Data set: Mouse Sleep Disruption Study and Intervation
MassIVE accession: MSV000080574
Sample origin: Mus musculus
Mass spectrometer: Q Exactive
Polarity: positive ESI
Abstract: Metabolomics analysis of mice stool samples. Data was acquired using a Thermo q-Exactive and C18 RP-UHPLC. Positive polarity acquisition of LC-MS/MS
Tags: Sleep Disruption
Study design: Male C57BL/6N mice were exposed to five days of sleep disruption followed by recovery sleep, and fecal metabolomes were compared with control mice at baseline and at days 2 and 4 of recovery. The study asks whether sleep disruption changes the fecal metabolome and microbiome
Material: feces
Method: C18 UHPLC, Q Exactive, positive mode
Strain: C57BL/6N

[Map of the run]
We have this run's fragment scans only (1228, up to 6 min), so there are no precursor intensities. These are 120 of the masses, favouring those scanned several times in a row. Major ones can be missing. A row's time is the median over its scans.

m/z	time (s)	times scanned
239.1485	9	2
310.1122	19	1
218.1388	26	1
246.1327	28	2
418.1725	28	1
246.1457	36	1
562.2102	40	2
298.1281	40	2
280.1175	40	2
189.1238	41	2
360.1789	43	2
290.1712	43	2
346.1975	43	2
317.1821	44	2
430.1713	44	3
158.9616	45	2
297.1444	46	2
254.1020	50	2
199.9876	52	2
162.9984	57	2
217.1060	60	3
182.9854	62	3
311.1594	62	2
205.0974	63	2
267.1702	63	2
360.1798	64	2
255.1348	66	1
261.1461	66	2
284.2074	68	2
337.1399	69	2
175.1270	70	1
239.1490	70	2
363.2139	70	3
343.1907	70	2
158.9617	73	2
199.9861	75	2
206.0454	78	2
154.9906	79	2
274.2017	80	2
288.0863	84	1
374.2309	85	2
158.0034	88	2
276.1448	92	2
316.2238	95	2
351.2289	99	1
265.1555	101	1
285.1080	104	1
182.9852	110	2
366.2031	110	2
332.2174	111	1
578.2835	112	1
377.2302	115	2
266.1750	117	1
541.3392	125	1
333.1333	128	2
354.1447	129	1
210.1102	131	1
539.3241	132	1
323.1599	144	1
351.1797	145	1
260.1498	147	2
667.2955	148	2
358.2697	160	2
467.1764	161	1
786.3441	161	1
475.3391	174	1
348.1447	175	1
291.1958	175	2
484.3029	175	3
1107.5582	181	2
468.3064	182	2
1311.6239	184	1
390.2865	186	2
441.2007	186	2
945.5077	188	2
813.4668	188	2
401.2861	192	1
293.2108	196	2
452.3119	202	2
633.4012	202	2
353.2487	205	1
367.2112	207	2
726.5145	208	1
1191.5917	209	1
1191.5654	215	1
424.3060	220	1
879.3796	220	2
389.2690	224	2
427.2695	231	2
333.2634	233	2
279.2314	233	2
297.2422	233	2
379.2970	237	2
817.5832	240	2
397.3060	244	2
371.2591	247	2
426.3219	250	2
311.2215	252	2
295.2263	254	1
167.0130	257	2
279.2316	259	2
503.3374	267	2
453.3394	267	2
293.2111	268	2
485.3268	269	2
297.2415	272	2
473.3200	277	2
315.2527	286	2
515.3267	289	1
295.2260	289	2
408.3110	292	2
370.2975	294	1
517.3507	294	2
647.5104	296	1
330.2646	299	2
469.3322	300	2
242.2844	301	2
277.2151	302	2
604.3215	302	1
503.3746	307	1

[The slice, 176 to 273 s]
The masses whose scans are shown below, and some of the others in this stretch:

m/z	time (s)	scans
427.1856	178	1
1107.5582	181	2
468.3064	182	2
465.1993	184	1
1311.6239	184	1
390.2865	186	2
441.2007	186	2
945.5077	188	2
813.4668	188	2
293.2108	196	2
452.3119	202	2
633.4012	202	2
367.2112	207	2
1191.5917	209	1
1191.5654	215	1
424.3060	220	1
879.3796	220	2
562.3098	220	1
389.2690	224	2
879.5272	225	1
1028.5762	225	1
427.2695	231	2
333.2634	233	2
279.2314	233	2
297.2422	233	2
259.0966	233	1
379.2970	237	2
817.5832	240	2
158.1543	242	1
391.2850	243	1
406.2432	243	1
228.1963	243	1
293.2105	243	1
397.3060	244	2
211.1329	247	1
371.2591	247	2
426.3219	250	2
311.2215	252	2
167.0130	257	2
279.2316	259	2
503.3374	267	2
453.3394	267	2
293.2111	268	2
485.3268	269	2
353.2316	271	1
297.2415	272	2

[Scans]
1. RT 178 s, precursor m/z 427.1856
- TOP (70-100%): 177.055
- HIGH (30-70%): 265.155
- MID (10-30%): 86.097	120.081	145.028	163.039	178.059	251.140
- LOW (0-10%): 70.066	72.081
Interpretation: C23H27N2O6+; most likely C23H26N2O6 as [M+H]+. No structure assigned. This scan alone may not settle the call.
Ranked candidates for C23H26N2O6 [M+H]+: COc1cc(C=CC(=O)NCCCCNC(=O)C=Cc2ccc(O)c(O)c2)ccc1O (in silico) (0.12); not listed (0.88)
Peaks: 265.155 = C14H21N2O3+; 251.140 = C13H19N2O3+; 177.055 = C10H9O3+; 163.039 = C9H7O3+; 145.028 = C9H5O2+; 120.081 = C8H10N+; 86.097 = C5H12N+; 72.081 = C4H10N+; 70.066 = C4H8N+

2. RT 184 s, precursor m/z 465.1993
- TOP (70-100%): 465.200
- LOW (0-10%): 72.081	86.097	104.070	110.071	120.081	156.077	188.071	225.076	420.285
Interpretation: C24H30N2NaO6+; most likely C24H30N2O6 as [M+Na]+. No structure assigned. Class: Cinnamic acids and derivatives. Another ion of the same compound would help confirm this.
Peaks: 465.200 = C24H30N2NaO6+ precursor; 225.076 = C11H13O5+; 188.071 = C11H10NO2+; 120.081 = C8H10N+; 104.070 = C4H10NO2+; 86.097 = C5H12N+; 72.081 = C4H10N+

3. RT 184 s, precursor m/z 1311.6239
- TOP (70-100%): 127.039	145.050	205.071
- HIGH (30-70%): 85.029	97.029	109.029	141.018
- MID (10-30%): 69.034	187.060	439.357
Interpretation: The ion is C61H99O30+.
Peaks: 439.357 = C30H47O2+; 205.071 = C8H13O6+; 187.060 = C8H11O5+; 145.050 = C6H9O4+; 141.018 = C6H5O4+; 127.039 = C6H7O3+; 109.029 = C6H5O2+; 97.029 = C5H5O2+; 85.029 = C4H5O2+; 69.034 = C4H5O+

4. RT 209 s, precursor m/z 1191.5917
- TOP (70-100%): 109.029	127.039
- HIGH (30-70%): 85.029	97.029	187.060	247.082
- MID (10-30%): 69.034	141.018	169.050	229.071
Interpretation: Low-mass fragments fit 127.039 C6H7O3+, 85.029 C4H5O2+, 69.034 C4H5O+. No confident formula. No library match.

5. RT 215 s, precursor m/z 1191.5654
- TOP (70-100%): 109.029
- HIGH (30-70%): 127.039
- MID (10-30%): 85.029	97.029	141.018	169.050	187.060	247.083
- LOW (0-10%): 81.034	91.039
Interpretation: Low-mass fragments fit 97.029 C5H5O2+, 91.039 C3H7O3+, 85.029 C4H5O2+, 81.034 C5H5O+. No confident formula. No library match.

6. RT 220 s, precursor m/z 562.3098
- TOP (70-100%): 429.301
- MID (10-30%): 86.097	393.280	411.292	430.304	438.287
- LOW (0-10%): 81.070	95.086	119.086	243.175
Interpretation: Low-mass fragments fit 119.086 C9H11+, 95.086 C7H11+, 86.097 C5H12N+, 81.070 C6H9+. No confident formula. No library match.

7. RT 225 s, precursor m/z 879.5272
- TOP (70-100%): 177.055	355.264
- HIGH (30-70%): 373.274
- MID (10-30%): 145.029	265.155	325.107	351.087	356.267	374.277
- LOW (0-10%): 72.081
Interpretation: Low-mass fragments fit 72.081 C4H10N+. No confident formula. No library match.

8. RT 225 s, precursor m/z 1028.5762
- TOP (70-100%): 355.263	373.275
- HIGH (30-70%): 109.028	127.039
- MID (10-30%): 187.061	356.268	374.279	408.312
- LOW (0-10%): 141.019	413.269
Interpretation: Low-mass fragments fit 127.039 C6H7O3+. No confident formula. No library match.

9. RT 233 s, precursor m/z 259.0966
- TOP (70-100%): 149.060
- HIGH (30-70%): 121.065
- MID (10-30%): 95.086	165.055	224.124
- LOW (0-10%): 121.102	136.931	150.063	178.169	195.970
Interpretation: [M+H]+ of C15H14O4, probably O-Desmethylangolensin, CC(C(=O)c1ccc(O)cc1O)c1ccc(O)cc1. Class: Stilbenes.
Ranked candidates for C15H14O4 [M+H]+: O-Desmethylangolensin, CC(C(=O)c1ccc(O)cc1O)c1ccc(O)cc1 (0.90); not listed (0.10)
Peaks: 165.055 = C9H9O3+ (*C(C)C(=O)c1ccc(O)cc1O); 149.060 = C9H9O2+ (*C(=O)C(C)c1ccc(O)cc1); 121.065 = C8H9O+ (*C(C)c1ccc(O)cc1); 95.086 = C7H11+

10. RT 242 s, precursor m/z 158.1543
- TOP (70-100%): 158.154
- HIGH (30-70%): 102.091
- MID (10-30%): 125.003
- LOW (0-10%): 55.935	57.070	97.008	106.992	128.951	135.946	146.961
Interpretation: The ion is C9H20NO+.
Peaks: 158.154 = C9H20NO+ precursor; 102.091 = C5H12NO+; 57.070 = C4H9+

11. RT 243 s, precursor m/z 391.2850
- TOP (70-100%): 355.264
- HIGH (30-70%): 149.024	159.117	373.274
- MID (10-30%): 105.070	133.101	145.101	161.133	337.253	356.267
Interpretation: C24H39O4+; most likely C24H38O4 as [M+H]+. No structure assigned. Class: Steroids and steroid derivatives.
Ranked candidates for C24H38O4 [M+H]+: CC(CCC(=O)O)C1CCC2C3CC(=O)C4CC(O)CCC4(C)C3CCC12C (0.09); 3beta,7beta-Dihydroxychol-5-en-24-oic Acid, CC(CCC(=O)O)C1CCC2C3C(O)C=C4CC(O)CCC4(C)C3CCC12C (0.05); not listed (0.86)
Peaks: 373.274 = C24H37O3+; 355.264 = C24H35O2+; 337.253 = C24H33O+; 161.133 = C12H17+; 159.117 = C12H15+; 149.024 = C8H5O3+; 145.101 = C11H13+; 133.101 = C10H13+; 105.070 = C8H9+

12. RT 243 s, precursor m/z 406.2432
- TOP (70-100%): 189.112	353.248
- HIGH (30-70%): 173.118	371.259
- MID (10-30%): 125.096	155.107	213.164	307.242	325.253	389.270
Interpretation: Low-mass fragments fit 173.118 C9H17O3+. No confident formula. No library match.

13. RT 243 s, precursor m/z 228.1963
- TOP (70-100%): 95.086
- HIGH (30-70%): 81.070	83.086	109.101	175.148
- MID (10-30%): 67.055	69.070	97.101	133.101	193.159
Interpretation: The ion is C13H26NO2+. Class: Fatty Acyls.
Peaks: 193.159 = C13H21O+; 175.148 = C13H19+; 133.101 = C10H13+; 109.101 = C8H13+; 97.101 = C7H13+; 95.086 = C7H11+; 83.086 = C6H11+; 81.070 = C6H9+; 69.070 = C5H9+; 67.055 = C5H7+

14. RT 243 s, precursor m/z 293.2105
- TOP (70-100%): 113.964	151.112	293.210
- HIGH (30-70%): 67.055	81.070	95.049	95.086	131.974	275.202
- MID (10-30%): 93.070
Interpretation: The ion is C18H29O3+. May be an in-source fragment.
Peaks: 293.210 = C18H29O3+ precursor; 275.202 = C18H27O2+; 151.112 = C10H15O+; 95.086 = C7H11+; 95.049 = C6H7O+; 93.070 = C7H9+; 81.070 = C6H9+; 67.055 = C5H7+

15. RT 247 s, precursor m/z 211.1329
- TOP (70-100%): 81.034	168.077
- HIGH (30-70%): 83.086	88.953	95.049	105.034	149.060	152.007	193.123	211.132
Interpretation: C12H19O3+; most likely C12H18O3 as [M+H]+. No structure assigned.
Ranked candidates for C12H18O3 [M+H]+: 2-furan-octanoic acid, O=C(O)CCCCCCCc1ccco1 (0.41); 7-(2-oxocyclopent-3-en-1-yl)heptanoic acid, O=C(O)CCCCCCC1CC=CC1=O (0.04); not listed (0.55)
Peaks: 211.132 = C12H19O3+ precursor; 193.123 = C12H17O2+; 149.060 = C9H9O2+; 105.034 = C7H5O+; 95.049 = C6H7O+; 83.086 = C6H11+; 81.034 = C5H5O+

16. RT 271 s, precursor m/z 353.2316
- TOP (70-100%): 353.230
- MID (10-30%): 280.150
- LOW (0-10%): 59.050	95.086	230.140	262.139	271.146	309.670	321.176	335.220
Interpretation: Tentative composition C20H33O5+.

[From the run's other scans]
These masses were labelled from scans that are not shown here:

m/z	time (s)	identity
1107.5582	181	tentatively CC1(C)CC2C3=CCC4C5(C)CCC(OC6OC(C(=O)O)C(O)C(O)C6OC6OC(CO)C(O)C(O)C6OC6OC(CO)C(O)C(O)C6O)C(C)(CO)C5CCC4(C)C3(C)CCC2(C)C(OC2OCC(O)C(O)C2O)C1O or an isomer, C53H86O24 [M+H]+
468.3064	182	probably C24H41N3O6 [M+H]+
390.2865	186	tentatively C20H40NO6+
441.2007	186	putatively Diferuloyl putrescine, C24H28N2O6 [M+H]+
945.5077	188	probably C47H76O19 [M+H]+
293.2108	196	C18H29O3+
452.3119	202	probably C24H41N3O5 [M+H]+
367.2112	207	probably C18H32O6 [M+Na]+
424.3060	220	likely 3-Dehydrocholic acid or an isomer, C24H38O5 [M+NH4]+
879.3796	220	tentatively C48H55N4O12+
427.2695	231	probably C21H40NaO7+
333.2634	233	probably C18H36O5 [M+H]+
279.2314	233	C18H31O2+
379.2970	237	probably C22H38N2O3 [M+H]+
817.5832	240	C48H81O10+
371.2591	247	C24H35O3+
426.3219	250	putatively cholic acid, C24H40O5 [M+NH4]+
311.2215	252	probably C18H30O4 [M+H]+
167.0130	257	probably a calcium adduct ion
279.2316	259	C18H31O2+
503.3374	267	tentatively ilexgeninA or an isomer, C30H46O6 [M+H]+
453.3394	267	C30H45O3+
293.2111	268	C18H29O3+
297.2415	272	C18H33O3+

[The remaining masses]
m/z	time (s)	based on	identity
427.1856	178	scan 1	probably C23H26N2O6 [M+H]+
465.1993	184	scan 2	probably C24H30N2O6 [M+Na]+
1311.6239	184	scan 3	C61H99O30+
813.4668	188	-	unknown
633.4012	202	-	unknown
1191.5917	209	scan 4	unknown
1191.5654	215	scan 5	unknown
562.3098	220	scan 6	unknown
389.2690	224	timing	probably [M+H-H2O]+ of the molecule that gives 424.3060 (likely 3-Dehydrocholic acid or an isomer)
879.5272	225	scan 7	unknown
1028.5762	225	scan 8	unknown
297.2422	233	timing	probably [M+H-2H2O]+ of the molecule that gives 333.2634 (C18H36O5)
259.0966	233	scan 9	likely O-Desmethylangolensin, C15H14O4 [M+H]+
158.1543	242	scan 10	C9H20NO+
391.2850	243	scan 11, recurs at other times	probably C24H38O4 [M+H]+ (perhaps background, or a peak's tail)
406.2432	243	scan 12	unknown
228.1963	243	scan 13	C13H26NO2+
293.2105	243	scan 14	C18H29O3+
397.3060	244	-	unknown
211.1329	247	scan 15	probably C12H18O3 [M+H]+
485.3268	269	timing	probably [M+H-H2O]+ of the molecule that gives 503.3374 (tentatively ilexgeninA or an isomer)
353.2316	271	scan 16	tentatively C20H33O5+

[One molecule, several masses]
- At 220 s, 2 masses probably come from one molecule, likely 3-Dehydrocholic acid or an isomer (C24H38O5): 424.3060 [M+NH4]+ and 389.2690 [M+H-H2O]+.
- At 233 s, 2 masses probably come from one molecule, C18H36O5: 333.2634 [M+H]+ and 297.2422 [M+H-2H2O]+.
- At 267 s, 2 masses probably come from one molecule, tentatively ilexgeninA or an isomer (C30H46O6): 503.3374 [M+H]+ and 485.3268 [M+H-H2O]+.